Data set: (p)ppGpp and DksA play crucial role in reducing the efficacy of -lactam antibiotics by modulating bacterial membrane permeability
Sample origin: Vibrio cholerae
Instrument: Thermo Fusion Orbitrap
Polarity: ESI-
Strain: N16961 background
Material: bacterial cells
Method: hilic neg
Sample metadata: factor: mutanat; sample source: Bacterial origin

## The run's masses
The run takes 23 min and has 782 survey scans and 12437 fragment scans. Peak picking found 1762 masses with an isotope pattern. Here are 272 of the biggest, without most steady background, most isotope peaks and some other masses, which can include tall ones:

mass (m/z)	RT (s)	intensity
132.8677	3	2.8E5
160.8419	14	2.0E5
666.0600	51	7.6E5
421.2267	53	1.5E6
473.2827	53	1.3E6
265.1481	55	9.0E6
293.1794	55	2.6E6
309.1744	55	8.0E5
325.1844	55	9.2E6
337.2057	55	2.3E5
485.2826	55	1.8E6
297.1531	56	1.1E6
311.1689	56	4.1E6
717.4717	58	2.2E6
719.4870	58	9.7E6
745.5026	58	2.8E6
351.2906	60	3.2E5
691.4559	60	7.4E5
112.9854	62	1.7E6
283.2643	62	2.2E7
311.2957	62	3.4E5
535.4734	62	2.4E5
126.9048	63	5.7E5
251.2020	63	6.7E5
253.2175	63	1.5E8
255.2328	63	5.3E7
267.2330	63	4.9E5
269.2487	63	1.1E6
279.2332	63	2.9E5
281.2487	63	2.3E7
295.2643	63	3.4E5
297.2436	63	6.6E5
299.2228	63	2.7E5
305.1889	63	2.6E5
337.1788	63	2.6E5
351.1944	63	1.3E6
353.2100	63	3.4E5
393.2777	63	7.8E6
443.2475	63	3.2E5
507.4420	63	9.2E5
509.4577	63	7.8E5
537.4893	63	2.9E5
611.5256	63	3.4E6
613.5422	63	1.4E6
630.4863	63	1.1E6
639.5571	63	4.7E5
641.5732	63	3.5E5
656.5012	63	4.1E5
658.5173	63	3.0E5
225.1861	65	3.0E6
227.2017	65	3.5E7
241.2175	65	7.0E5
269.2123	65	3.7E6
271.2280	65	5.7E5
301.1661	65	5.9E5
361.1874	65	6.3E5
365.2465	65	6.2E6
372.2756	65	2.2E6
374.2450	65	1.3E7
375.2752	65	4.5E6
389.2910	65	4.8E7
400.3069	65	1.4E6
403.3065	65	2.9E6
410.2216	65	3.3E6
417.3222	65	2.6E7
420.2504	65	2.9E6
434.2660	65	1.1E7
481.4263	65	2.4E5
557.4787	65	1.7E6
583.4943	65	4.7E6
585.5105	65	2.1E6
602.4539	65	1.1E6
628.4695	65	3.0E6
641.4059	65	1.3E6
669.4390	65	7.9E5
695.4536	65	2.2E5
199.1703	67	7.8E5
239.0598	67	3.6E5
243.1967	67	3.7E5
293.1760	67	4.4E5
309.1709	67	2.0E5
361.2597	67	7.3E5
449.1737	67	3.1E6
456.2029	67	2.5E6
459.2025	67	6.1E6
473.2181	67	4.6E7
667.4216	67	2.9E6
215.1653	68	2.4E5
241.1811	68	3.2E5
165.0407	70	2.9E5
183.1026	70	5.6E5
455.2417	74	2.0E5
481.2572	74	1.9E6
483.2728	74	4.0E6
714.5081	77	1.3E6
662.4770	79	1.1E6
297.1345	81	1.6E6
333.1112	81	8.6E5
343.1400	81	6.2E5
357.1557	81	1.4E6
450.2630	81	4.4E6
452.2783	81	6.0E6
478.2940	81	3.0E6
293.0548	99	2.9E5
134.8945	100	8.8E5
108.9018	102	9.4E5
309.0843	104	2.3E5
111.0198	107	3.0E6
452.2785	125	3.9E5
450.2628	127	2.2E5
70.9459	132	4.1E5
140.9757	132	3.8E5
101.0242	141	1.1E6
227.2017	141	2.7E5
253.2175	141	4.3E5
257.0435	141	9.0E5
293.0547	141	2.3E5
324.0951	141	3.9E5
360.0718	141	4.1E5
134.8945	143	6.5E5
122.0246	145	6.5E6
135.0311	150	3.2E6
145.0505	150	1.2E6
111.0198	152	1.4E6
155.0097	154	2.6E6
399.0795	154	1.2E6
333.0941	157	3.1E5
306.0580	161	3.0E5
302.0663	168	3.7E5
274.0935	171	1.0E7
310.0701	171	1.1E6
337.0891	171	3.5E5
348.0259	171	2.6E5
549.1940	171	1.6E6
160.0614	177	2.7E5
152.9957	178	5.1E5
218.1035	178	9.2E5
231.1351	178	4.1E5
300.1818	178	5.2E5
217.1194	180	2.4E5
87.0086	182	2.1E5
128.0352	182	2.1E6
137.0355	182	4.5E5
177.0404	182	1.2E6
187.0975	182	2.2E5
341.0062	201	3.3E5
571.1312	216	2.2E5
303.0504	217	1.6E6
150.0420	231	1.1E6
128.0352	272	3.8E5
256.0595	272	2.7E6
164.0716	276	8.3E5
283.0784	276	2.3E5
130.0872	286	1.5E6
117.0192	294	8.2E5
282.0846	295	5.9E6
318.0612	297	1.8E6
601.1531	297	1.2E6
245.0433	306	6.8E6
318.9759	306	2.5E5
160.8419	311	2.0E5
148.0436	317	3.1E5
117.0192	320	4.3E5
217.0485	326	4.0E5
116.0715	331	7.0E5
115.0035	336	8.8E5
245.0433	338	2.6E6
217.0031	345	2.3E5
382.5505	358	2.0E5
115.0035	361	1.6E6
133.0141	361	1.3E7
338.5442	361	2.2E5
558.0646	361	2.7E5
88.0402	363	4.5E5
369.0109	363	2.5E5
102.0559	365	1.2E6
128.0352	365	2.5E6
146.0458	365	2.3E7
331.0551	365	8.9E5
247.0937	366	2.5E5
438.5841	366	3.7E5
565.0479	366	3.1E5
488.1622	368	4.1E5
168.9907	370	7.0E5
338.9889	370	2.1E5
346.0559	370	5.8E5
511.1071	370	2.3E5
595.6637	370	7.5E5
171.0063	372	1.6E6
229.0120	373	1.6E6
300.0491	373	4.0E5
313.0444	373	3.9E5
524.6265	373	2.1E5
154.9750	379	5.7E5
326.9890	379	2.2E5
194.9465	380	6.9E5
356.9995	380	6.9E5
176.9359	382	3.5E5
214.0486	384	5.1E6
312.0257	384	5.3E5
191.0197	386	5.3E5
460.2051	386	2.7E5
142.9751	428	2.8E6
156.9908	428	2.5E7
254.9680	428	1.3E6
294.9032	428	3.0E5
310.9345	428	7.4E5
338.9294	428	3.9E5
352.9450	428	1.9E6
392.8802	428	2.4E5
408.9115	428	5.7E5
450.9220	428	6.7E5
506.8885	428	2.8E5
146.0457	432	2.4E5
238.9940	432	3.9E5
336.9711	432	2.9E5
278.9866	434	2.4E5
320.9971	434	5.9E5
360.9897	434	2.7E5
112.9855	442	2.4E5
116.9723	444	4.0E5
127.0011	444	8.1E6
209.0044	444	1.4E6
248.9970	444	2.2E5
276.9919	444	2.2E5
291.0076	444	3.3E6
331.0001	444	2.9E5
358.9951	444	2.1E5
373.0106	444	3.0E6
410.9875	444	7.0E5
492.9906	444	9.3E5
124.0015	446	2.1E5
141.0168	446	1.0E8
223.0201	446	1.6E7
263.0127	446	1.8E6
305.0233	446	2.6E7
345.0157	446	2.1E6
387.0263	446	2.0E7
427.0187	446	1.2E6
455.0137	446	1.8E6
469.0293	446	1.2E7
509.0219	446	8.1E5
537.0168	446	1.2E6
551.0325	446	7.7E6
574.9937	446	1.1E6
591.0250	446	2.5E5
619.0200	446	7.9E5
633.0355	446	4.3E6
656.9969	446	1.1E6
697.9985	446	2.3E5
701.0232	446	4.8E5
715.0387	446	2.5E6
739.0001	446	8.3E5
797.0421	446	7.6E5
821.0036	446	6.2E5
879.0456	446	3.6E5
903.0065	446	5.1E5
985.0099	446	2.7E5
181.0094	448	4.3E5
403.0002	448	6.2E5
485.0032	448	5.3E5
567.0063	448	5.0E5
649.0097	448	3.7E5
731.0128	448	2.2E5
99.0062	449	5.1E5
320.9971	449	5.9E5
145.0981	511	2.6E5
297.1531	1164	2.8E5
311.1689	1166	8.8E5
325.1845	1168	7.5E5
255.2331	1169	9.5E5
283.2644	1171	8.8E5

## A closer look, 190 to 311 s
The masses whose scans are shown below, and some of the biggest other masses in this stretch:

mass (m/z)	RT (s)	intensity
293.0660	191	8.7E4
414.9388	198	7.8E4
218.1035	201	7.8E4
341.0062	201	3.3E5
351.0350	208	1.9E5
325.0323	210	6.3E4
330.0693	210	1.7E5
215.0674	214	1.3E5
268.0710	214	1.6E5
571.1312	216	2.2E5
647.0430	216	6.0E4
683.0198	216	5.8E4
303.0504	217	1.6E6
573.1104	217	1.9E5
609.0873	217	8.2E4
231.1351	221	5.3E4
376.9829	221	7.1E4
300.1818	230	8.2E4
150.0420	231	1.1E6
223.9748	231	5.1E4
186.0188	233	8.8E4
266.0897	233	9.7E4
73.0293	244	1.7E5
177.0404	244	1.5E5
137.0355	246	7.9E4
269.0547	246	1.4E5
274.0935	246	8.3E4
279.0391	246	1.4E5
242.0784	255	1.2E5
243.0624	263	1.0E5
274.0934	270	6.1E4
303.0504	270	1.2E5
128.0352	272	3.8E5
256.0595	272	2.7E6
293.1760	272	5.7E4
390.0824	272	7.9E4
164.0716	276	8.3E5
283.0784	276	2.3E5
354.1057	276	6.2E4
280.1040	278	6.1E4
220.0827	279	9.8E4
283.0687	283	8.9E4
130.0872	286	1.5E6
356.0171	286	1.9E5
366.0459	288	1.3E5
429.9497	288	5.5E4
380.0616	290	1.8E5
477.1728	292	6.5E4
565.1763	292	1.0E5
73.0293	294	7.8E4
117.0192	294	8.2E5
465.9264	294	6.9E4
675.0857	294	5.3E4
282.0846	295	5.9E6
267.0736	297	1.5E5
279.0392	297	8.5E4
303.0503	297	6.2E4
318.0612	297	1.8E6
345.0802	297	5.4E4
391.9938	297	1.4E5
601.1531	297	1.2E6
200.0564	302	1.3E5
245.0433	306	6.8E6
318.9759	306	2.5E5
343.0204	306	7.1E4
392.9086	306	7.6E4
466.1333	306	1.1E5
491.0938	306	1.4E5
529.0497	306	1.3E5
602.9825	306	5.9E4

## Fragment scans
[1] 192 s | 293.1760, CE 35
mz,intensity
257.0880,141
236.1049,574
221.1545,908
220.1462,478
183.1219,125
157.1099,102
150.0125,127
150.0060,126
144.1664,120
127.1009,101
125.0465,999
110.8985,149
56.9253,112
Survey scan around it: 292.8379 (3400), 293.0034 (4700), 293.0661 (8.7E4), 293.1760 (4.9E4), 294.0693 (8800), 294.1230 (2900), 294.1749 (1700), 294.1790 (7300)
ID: Ion formula C17H25O4-; adduct and structure open. A better scan would help confirm this. The spectrum may be mixed.

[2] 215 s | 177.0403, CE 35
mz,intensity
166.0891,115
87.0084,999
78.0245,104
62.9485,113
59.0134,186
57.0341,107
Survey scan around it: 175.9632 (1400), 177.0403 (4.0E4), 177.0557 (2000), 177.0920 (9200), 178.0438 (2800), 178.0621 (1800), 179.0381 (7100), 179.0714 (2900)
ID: Ion formula C6H9O6-; adduct and structure open. Estimated probability 1.00.
Fragment ions: 57.0341 = C3H5O- | 59.0134 = C2H3O2- | 87.0084 = C3H3O3- (loss of C3H6O3)

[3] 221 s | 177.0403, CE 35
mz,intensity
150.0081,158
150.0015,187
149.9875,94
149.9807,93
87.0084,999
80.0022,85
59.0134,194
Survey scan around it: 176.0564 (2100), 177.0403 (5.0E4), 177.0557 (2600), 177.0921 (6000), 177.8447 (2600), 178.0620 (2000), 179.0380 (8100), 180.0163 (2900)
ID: Ion formula C6H9O6-; adduct and structure open. Estimated probability 0.99.
Ranked candidates for C6H10O6 [M-H]-: 0.05 2,4-dihydroxy-5-(hydroxymethyl)oxolane-2-carboxylic acid, O=C(O)C1(O)CC(O)C(CO)O1 | 0.05 Glucosone, O=CC(=O)C(O)C(O)C(O)CO | 0.04 2-keto-3-deoxy-d-gluconic acid, O=C(O)C(=O)CC(O)C(O)CO | 0.86 something else
Fragment ions: 59.0134 = C2H3O2- | 87.0084 = C3H3O3- (loss of C3H6O3)

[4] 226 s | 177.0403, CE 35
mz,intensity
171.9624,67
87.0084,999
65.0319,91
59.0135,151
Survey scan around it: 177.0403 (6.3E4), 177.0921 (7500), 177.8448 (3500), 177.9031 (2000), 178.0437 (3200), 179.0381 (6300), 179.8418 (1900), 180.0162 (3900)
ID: Ion formula C6H9O6-; adduct and structure open. Estimated probability 1.00.
Fragment ions: 59.0135 = C2H3O2- | 87.0084 = C3H3O3- (loss of C3H6O3)

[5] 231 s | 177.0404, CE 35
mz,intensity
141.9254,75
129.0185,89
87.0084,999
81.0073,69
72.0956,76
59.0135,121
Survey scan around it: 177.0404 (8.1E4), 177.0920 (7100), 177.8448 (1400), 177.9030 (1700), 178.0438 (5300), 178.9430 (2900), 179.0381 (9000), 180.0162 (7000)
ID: Ion formula C6H9O6-; adduct and structure open. Estimated probability 1.00.
Fragment ions: 59.0135 = C2H3O2- | 87.0084 = C3H3O3- (loss of C3H6O3) | 129.0185 = C5H5O4- (loss of CH4O2)

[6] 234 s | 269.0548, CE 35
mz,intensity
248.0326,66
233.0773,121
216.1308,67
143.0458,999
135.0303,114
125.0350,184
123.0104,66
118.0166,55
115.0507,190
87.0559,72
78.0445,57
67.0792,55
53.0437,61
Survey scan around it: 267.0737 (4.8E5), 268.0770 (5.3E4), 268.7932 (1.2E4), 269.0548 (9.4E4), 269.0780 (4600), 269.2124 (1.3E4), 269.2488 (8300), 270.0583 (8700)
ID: Ion C8H14ClN2O6-, likely [M+Cl]- of C8H14N2O6; structure open. Estimated probability 0.93.
Ranked candidates for C8H14N2O6 [M+Cl]-: 0.25 O=CNCC(=O)NC1OC(CO)C(O)C1O | 0.10 O=CNCC(=O)NC1OCC(O)C(O)C1O (in silico) | 0.06 NC(=O)CN(C=O)C1OC(CO)C(O)C1O | 0.59 something else
Fragment ions: 87.0559 = C3H7N2O- | 115.0507 = C4H7N2O2- | 125.0350 = C5H5N2O2- | 135.0303 = C4H7O5- | 143.0458 = C5H7N2O3- | 233.0773 = C8H13N2O6- (loss of HCl)

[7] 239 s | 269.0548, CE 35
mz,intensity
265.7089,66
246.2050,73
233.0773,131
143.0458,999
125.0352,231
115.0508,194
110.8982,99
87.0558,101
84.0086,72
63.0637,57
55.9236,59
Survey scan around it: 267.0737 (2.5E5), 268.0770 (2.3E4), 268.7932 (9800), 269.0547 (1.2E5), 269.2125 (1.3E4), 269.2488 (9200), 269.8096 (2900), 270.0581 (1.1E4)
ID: Ion C8H14ClN2O6-, likely [M+Cl]- of C8H14N2O6; structure open. Estimated probability 0.94.
Ranked candidates for C8H14N2O6 [M+Cl]-: 0.25 O=CNCC(=O)NC1OC(CO)C(O)C1O | 0.10 O=CNCC(=O)NC1OCC(O)C(O)C1O (in silico) | 0.06 NC(=O)CN(C=O)C1OC(CO)C(O)C1O | 0.59 something else
Fragment ions: 84.0086 = C3H2NO2- | 87.0558 = C3H7N2O- | 115.0508 = C4H7N2O2- | 125.0352 = C5H5N2O2- | 143.0458 = C5H7N2O3- | 233.0773 = C8H13N2O6- (loss of HCl)

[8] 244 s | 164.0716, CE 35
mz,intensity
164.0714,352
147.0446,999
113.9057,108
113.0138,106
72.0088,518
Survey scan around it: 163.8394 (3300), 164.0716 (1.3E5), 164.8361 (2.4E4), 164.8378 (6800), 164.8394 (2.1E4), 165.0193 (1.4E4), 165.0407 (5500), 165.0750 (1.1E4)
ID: Ion C9H10NO2-, likely [M-H]- of C9H11NO2; structure open. Estimated probability 0.98.
Ranked candidates for C9H11NO2 [M-H]-: 0.32 Phenylalanine, NC(Cc1ccccc1)C(=O)O | 0.68 something else
Fragment ions: 72.0088 = C2H2NO2- (loss of C7H8) | 147.0446 = C9H7O2- (loss of NH3) | 164.0714 = C9H10NO2- (precursor)

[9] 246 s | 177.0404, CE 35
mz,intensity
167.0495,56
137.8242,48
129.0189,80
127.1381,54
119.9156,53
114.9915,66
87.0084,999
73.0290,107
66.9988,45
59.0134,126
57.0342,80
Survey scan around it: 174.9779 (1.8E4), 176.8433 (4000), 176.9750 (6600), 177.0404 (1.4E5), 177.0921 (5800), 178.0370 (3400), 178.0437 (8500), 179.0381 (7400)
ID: [M-H]-, C6H10O6, O=C(O)C(=O)CC(O)C(O)CO, 2-keto-3-deoxy-d-gluconic acid [level 2]. Class: Keto acids and derivatives.
Fragment ions: 57.0342 = C3H5O- | 59.0134 = C2H3O2- acetate or sugar cross-ring ion | 73.0290 = C3H5O2- | 87.0084 = C3H3O3- (loss of C3H6O3) | 129.0189 = C5H5O4- (loss of CH4O2)

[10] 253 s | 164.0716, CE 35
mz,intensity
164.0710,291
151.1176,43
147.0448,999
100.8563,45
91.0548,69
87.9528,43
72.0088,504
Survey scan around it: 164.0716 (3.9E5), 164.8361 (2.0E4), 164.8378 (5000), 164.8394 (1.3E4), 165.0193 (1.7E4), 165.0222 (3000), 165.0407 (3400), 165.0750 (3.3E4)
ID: Phenylalanine, NC(Cc1ccccc1)C(=O)O; C9H11NO2, [M-H]-. No standard was run. Estimated probability 0.97. Likely class: Carboxylic acids and derivatives.
Ranked candidates for C9H11NO2 [M-H]-: 0.97 Phenylalanine, NC(Cc1ccccc1)C(=O)O | 0.03 something else
Fragment ions: 72.0088 = C2H2NO2- (loss of C7H8) | 91.0548 = C7H7- (*Cc1ccccc1) | 147.0448 = C9H7O2- (loss of NH3) | 164.0710 = C9H10NO2- (precursor)

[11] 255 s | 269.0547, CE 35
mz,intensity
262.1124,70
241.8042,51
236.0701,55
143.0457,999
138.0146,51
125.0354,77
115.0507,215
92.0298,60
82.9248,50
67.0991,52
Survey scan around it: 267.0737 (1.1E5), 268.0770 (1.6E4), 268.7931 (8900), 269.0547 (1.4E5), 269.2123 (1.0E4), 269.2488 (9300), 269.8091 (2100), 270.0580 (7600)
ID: Ion C8H14ClN2O6-, likely [M+Cl]- of C8H14N2O6; structure open. Estimated probability 0.92.
Ranked candidates for C8H14N2O6 [M+Cl]-: 0.25 O=CNCC(=O)NC1OC(CO)C(O)C1O | 0.10 O=CNCC(=O)NC1OCC(O)C(O)C1O (in silico) | 0.06 NC(=O)CN(C=O)C1OC(CO)C(O)C1O | 0.59 something else
Fragment ions: 115.0507 = C4H7N2O2- | 125.0354 = C5H5N2O2- | 143.0457 = C5H7N2O3-

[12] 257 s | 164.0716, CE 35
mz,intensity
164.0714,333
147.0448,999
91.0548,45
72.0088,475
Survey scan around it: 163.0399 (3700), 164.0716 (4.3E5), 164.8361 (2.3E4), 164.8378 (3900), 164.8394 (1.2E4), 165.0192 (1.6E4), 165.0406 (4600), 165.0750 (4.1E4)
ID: Phenylalanine, NC(Cc1ccccc1)C(=O)O; C9H11NO2, [M-H]-. No standard was run. Estimated probability 0.96. Likely class: Carboxylic acids and derivatives.
Ranked candidates for C9H11NO2 [M-H]-: 0.96 Phenylalanine, NC(Cc1ccccc1)C(=O)O | 0.04 something else
Fragment ions: 72.0088 = C2H2NO2- (loss of C7H8) | 91.0548 = C7H7- (*Cc1ccccc1) | 147.0448 = C9H7O2- (loss of NH3) | 164.0714 = C9H10NO2- (precursor)

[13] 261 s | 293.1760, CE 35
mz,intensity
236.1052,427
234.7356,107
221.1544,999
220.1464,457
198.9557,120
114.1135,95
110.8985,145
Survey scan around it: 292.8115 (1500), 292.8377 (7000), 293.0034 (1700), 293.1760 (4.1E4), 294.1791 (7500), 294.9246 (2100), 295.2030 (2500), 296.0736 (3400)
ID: Ion formula C17H25O4-; adduct and structure open. Estimated probability 1.00.
Fragment ions: 220.1464 = C14H20O2-• | 221.1544 = C14H21O2- (loss of C3H4O2) | 236.1052 = C13H16O4-•

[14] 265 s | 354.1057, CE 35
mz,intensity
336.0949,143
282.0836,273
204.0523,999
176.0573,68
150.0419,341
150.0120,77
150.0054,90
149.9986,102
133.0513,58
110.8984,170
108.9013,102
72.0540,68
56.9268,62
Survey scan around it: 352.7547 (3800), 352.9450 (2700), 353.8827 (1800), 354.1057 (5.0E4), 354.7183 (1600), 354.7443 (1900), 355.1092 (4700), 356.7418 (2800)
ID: Ion C13H16N5O7-, likely [M-H]- of C13H17N5O7; structure open. Estimated probability 0.95. Likely class: Purine nucleosides.
Ranked candidates for C13H17N5O7 [M-H]-: 0.12 CC1(O)Nc2nc3c(ncn3C3OC(CO)C(O)C3O)c(=O)n2C1O | 0.06 CC(=O)C(O)Nc1nc2c(ncn2C2OC(CO)C(O)C2O)c(=O)[nH]1 (in silico) | 0.03 CC1(O)C(O)Nc2nc3c(ncn3C3OC(CO)C(O)C3O)c(=O)n21 | 0.79 something else
Fragment ions: 133.0513 = C6H5N4- | 150.0419 = C5H4N5O- | 176.0573 = C7H6N5O- | 204.0523 = C8H6N5O2- | 282.0836 = C10H12N5O5- (loss of C3H4O2)

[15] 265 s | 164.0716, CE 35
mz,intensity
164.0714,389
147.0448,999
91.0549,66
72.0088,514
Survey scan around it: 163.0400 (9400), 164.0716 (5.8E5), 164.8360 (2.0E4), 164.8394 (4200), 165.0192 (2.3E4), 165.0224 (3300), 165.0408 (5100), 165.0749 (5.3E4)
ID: Phenylalanine, NC(Cc1ccccc1)C(=O)O; C9H11NO2, [M-H]-. No standard was run. Estimated probability 0.97. Likely class: Carboxylic acids and derivatives.
Ranked candidates for C9H11NO2 [M-H]-: 0.97 Phenylalanine, NC(Cc1ccccc1)C(=O)O | 0.03 something else
Fragment ions: 72.0088 = C2H2NO2- (loss of C7H8) | 91.0549 = C7H7- (*Cc1ccccc1) | 147.0448 = C9H7O2- (loss of NH3) | 164.0714 = C9H10NO2- (precursor)

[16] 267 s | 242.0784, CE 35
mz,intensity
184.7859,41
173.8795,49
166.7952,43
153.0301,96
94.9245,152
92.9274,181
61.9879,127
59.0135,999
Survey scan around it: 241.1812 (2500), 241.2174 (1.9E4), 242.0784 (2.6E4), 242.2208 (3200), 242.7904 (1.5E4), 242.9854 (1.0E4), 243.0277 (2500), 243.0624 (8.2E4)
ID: Ion formula C9H12N3O5-; adduct and structure open. Estimated probability 0.99.
Fragment ions: 59.0135 = C2H3O2- | 153.0301 = C6H5N2O3- (loss of C3H7NO2)

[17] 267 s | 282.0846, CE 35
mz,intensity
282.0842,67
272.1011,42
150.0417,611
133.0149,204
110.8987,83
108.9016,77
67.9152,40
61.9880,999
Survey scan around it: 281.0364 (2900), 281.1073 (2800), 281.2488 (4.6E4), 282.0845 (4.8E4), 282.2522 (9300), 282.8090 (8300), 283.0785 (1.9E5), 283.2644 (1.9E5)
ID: Ion formula C10H12N5O5-; adduct and structure open. Estimated probability 0.99.
Fragment ions: 150.0417 = C5H4N5O- | 282.0842 = C10H12N5O5- (precursor)

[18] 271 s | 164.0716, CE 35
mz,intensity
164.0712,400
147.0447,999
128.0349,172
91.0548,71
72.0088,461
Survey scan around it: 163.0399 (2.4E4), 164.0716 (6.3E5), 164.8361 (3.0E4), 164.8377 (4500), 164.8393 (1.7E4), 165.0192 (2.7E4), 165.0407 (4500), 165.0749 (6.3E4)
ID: Phenylalanine, NC(Cc1ccccc1)C(=O)O; C9H11NO2, [M-H]-. No standard was run. Estimated probability 0.94. Likely class: Carboxylic acids and derivatives.
Ranked candidates for C9H11NO2 [M-H]-: 0.94 Phenylalanine, NC(Cc1ccccc1)C(=O)O | 0.06 something else
Fragment ions: 72.0088 = C2H2NO2- (loss of C7H8) | 91.0548 = C7H7- (*Cc1ccccc1) | 147.0447 = C9H7O2- (loss of NH3) | 164.0712 = C9H10NO2- (precursor)

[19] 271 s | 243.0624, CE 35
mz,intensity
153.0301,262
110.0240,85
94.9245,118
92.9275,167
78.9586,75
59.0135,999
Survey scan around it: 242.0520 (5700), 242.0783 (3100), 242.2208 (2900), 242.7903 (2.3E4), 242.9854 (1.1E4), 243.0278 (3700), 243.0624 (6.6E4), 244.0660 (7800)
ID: Ion C9H11N2O6-, likely [M-H]- of C9H12N2O6; structure open. A better scan would help confirm this. Estimated probability 0.74.
Fragment ions: 59.0135 = C2H3O2- | 110.0240 = C5H4NO2- | 153.0301 = C6H5N2O3- (loss of C3H6O3)

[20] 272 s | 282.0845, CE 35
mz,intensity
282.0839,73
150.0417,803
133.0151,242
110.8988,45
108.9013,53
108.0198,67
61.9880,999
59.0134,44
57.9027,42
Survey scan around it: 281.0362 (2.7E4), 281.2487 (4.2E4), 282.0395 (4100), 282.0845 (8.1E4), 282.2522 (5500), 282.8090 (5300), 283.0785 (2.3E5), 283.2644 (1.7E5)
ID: Ion formula C10H12N5O5-; adduct and structure open. Estimated probability 0.99.
Fragment ions: 59.0134 = C2H3O2- | 108.0198 = C4H2N3O- | 150.0417 = C5H4N5O- | 282.0839 = C10H12N5O5- (precursor)

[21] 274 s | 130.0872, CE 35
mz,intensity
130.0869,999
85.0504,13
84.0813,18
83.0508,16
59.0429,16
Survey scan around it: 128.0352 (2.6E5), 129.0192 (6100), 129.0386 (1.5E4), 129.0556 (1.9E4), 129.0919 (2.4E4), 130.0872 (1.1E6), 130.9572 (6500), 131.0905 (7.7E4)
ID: Ion formula C6H12NO2-; adduct and structure open. Estimated probability 0.91.
Fragment ions: 83.0508 = C5H7O- (loss of CH5NO) | 84.0813 = C5H10N- (loss of CH2O2) | 130.0869 = C6H12NO2- (precursor)

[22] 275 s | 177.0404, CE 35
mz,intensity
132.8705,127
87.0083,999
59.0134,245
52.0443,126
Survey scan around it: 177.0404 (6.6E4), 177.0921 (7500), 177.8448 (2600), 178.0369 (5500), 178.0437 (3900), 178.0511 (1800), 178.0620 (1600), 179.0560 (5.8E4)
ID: Ion C6H9O6-, likely [M-H]- of C6H10O6; structure open. Estimated probability 0.98.
Ranked candidates for C6H10O6 [M-H]-: 0.32 2-keto-3-deoxy-d-gluconic acid, O=C(O)C(=O)CC(O)C(O)CO | 0.22 Glucosone, O=CC(=O)C(O)C(O)C(O)CO | 0.06 2,4-dihydroxy-5-(hydroxymethyl)oxolane-2-carboxylic acid, O=C(O)C1(O)CC(O)C(CO)O1 | 0.40 something else
Fragment ions: 59.0134 = C2H3O2- | 87.0083 = C3H3O3- (loss of C3H6O3)

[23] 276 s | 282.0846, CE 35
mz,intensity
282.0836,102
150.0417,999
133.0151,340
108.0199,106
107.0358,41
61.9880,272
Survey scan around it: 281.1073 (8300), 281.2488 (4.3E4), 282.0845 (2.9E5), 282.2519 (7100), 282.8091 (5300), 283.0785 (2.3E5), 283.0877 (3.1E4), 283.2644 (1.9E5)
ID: Guanosine, C10H13N5O5, [M-H]-, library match (level 2). SMILES Nc1nc(=O)c2ncn(C3OC(CO)C(O)C3O)c2[nH]1 Isomers are not excluded. Compound class: Purine nucleosides.
Fragment ions: 107.0358 = C4H3N4- | 108.0199 = C4H2N3O- | 150.0417 = C5H4N5O- (*n1cnc2c(=O)nc(N)[nH]c21) | 282.0836 = C10H12N5O5- (precursor)

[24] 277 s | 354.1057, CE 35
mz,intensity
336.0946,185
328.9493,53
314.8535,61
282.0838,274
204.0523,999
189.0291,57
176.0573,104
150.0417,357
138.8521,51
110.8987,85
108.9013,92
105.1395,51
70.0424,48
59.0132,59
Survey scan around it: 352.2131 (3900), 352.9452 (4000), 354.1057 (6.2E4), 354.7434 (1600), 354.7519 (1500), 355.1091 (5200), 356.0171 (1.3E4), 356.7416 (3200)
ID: Ion C13H16N5O7-, likely [M-H]- of C13H17N5O7; structure open. Estimated probability 0.96. Likely class: Purine nucleosides.
Ranked candidates for C13H17N5O7 [M-H]-: 0.12 CC1(O)Nc2nc3c(ncn3C3OC(CO)C(O)C3O)c(=O)n2C1O | 0.06 CC(=O)C(O)Nc1nc2c(ncn2C2OC(CO)C(O)C2O)c(=O)[nH]1 (in silico) | 0.03 CC1(O)C(O)Nc2nc3c(ncn3C3OC(CO)C(O)C3O)c(=O)n21 | 0.79 something else
Fragment ions: 59.0132 = C2H3O2- | 150.0417 = C5H4N5O- | 176.0573 = C7H6N5O- | 189.0291 = C9H5N2O3- | 204.0523 = C8H6N5O2- | 282.0838 = C10H12N5O5- (loss of C3H4O2) | 336.0946 = C13H14N5O6- (loss of H2O)

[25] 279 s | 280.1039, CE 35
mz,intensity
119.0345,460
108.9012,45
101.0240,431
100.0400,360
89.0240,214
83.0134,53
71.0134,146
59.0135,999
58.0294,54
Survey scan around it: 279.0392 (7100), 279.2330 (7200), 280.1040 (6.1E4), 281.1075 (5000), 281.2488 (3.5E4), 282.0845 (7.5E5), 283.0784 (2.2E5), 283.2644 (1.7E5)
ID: Ion formula C10H18NO8-; adduct and structure open. Estimated probability 1.00.
Fragment ions: 58.0294 = C2H4NO- | 59.0135 = C2H3O2- | 71.0134 = C3H3O2- | 83.0134 = C4H3O2- | 89.0240 = C3H5O3- | 100.0400 = C4H6NO2- | 101.0240 = C4H5O3- | 119.0345 = C4H7O4-

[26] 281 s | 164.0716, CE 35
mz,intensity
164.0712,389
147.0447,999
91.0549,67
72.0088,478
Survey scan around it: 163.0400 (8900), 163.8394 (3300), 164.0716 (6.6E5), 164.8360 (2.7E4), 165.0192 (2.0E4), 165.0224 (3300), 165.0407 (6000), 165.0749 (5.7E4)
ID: Phenylalanine, NC(Cc1ccccc1)C(=O)O; C9H11NO2, [M-H]-. No standard was run. Estimated probability 0.97. Likely class: Carboxylic acids and derivatives.
Ranked candidates for C9H11NO2 [M-H]-: 0.97 Phenylalanine, NC(Cc1ccccc1)C(=O)O | 0.03 something else
Fragment ions: 72.0088 = C2H2NO2- (loss of C7H8) | 91.0549 = C7H7- (*Cc1ccccc1) | 147.0447 = C9H7O2- (loss of NH3) | 164.0712 = C9H10NO2- (precursor)

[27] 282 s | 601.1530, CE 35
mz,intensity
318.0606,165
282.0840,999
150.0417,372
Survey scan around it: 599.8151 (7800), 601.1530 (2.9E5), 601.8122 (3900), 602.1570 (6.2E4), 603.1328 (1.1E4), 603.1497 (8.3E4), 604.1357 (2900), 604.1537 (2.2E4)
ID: Ion formula C20H26ClN10O10-; adduct and structure open. This ion alone may not settle the call. Estimated probability 0.96.
Fragment ions: 150.0417 = C5H4N5O-

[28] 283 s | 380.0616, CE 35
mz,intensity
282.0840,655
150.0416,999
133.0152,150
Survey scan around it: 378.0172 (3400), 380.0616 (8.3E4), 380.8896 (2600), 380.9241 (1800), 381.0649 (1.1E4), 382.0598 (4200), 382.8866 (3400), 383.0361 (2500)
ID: Formula only (level 4): C10H16N5O9P, [M-H]-.
Fragment ions: 150.0416 = C5H4N5O- | 282.0840 = C10H12N5O5- (loss of H3PO4)

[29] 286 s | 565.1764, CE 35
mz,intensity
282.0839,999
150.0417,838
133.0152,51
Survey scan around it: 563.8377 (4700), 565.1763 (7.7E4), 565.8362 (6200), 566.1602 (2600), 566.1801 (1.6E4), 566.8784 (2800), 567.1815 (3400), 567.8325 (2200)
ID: Elutes with scan 23, and together they fit one molecule, C10H13N5O5, as [M-H]- there and [2M-H]- here. The ion is then C20H25N10O10-.
Fragment ions: 150.0417 = C5H4N5O-

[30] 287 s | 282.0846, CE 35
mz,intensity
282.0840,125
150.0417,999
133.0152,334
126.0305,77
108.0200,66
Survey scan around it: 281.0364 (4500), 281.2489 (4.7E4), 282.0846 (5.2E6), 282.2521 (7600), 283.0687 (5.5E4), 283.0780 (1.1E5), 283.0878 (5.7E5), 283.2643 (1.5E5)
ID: Putatively Guanosine (C10H13N5O5, [M-H]-): Nc1nc(=O)c2ncn(C3OC(CO)C(O)C3O)c2[nH]1. (Purine nucleosides).
Fragment ions: 108.0200 = C4H2N3O- | 126.0305 = C4H4N3O2- | 150.0417 = C5H4N5O- (*n1cnc2c(=O)nc(N)[nH]c21) | 282.0840 = C10H12N5O5- (precursor)

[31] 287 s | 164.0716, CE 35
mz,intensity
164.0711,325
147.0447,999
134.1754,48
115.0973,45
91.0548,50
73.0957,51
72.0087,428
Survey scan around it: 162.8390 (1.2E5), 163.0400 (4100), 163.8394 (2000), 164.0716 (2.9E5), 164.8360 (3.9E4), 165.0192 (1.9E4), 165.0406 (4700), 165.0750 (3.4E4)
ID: Phenylalanine, NC(Cc1ccccc1)C(=O)O; C9H11NO2, [M-H]-. No standard was run. Estimated probability 0.97. Likely class: Carboxylic acids and derivatives.
Ranked candidates for C9H11NO2 [M-H]-: 0.97 Phenylalanine, NC(Cc1ccccc1)C(=O)O | 0.03 something else
Fragment ions: 72.0087 = C2H2NO2- (loss of C7H8) | 91.0548 = C7H7- (*Cc1ccccc1) | 147.0447 = C9H7O2- (loss of NH3) | 164.0711 = C9H10NO2- (precursor)

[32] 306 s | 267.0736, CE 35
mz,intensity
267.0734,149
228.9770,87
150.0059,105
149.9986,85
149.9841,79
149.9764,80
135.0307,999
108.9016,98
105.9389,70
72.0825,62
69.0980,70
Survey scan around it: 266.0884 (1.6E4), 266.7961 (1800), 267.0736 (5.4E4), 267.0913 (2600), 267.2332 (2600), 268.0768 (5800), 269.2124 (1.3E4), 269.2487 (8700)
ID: Ion C10H11N4O5-, likely [M-H]- of C10H12N4O5; structure open. Estimated probability 0.82.
Ranked candidates for C10H12N4O5 [M-H]-: 0.45 Inosine, O=c1nc[nH]c2c1ncn2C1OC(CO)C(O)C1O | 0.08 Allopurinol riboside, OCC1OC(n2ncc3c(O)ncnc32)C(O)C1O | 0.03 2-(6-hydroxypurin-9-yl)oxane-3,4,5-triol, Oc1ncnc2c1ncn2C1OCC(O)C(O)C1O | 0.44 something else
Fragment ions: 135.0307 = C5H3N4O- | 267.0734 = C10H11N4O5- (precursor)

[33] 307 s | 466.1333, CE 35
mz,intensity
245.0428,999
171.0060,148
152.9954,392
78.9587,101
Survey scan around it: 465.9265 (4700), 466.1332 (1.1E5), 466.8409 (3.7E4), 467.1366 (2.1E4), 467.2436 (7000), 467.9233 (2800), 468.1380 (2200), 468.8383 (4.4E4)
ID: Candidate ion formulas, none certain: C14H29NO14P-, score 0.70. Assuming C14H29NO14P-: peaks explained: 245.0428 C6H14O8P-, 171.0060 C3H8O6P-, 152.9954 C3H6O5P-, 78.9587 O3P-.

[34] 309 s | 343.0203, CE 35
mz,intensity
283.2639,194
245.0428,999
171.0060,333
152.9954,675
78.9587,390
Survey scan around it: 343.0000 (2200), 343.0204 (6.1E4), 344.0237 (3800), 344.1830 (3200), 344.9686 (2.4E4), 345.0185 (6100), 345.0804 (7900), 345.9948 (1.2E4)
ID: Mass differences fit H3PO4 to 245.0428. Candidate ion formulas, none certain: C6H17O12P2-, score 0.89. Assuming C6H17O12P2-: fragment formulas: 245.0428 C6H14O8P-, 171.0060 C3H8O6P-, 152.9954 C3H6O5P-, 78.9587 O3P-.

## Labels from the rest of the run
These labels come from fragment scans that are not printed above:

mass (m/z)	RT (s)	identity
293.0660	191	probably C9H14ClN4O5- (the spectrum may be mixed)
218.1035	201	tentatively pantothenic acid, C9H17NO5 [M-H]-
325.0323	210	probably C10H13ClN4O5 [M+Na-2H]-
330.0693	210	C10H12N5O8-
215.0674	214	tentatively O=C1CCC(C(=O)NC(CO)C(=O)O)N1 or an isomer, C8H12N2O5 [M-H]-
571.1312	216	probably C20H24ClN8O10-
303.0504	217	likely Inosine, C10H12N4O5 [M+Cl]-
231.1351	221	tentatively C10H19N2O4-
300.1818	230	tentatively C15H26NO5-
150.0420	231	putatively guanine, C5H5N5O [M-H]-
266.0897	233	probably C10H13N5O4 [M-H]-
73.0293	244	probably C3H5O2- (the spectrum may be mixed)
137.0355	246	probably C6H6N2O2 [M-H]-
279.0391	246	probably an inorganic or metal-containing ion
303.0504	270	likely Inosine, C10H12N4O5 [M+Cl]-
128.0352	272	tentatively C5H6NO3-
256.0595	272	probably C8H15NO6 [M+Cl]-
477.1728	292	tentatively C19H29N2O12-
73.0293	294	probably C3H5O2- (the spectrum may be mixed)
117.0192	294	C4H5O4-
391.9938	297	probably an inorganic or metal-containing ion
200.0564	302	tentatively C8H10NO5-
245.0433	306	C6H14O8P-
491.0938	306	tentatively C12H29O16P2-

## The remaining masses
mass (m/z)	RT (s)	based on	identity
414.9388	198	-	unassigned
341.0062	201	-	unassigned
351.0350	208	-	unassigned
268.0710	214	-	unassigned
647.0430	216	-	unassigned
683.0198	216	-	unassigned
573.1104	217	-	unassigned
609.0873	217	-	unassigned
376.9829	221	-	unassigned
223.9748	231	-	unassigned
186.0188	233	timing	probably [M+Cl]- of the molecule that gives 150.0420 (putatively guanine)
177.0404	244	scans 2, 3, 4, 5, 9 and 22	putatively 2-keto-3-deoxy-d-gluconic acid, C6H10O6 [M-H]-
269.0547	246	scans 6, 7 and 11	probably C8H14N2O6 [M+Cl]-
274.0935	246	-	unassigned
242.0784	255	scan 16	C9H12N3O5-
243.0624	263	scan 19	probably C9H12N2O6 [M-H]-
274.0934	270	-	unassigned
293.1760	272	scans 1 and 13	probably C17H25O4- (the spectrum may be mixed)
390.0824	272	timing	probably [M+Cl]- of the molecule that gives 354.1057 (C13H17N5O7)
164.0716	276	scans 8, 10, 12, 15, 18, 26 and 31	Phenylalanine, C9H11NO2 [M-H]-
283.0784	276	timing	probably [M+NO3]- of the molecule that gives 256.0595 (C8H15NO6)
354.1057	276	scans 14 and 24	probably C13H17N5O7 [M-H]-
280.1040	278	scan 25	C10H18NO8-, which with 220.0827 fits [M+CH3COO]- of C8H15NO6
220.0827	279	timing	probably [M-H]- of the molecule that gives 280.1040 (C8H15NO6)
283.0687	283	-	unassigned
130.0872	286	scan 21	C6H12NO2-
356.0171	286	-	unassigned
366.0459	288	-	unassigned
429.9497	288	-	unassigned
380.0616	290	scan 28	probably C10H16N5O9P [M-H]-
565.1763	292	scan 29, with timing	probably [2M-H]- of the molecule that gives 282.0846 (putatively Guanosine)
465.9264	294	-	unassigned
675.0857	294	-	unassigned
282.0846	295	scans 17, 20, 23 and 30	putatively Guanosine, C10H13N5O5 [M-H]-
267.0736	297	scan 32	probably C10H12N4O5 [M-H]-
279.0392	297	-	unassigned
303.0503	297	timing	probably [M+Cl]- of the molecule that gives 267.0736 (C10H12N4O5)
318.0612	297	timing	probably [M+Cl]- of the molecule that gives 282.0846 (putatively Guanosine)
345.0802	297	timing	probably [M+NO3]- of the molecule that gives 282.0846 (putatively Guanosine)
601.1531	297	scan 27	probably C20H26ClN10O10-
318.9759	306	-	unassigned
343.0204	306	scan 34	unassigned
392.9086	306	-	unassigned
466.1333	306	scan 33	unassigned
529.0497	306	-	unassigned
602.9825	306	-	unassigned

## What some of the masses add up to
- At 231 s, 2 masses probably come from one molecule, putatively guanine (C5H5N5O): 150.0420 [M-H]- and 186.0188 [M+Cl]-.
- At 272 s, 2 masses probably come from one molecule, C8H15NO6: 256.0595 [M+Cl]- and 283.0784 [M+NO3]-.
- At 276 s, 2 masses probably come from one molecule, C13H17N5O7: 354.1057 [M-H]- and 390.0824 [M+Cl]-.
- At 278 s, 2 masses probably come from one molecule, C8H15NO6: 280.1040 [M+CH3COO]- and 220.0827 [M-H]-.
- At 295 s, 4 masses probably come from one molecule, putatively Guanosine (C10H13N5O5): 282.0846 [M-H]-, 318.0612 [M+Cl]-, 345.0802 [M+NO3]- and 565.1763 [2M-H]-.
- At 297 s, 2 masses probably come from one molecule, C10H12N4O5: 267.0736 [M-H]- and 303.0503 [M+Cl]-.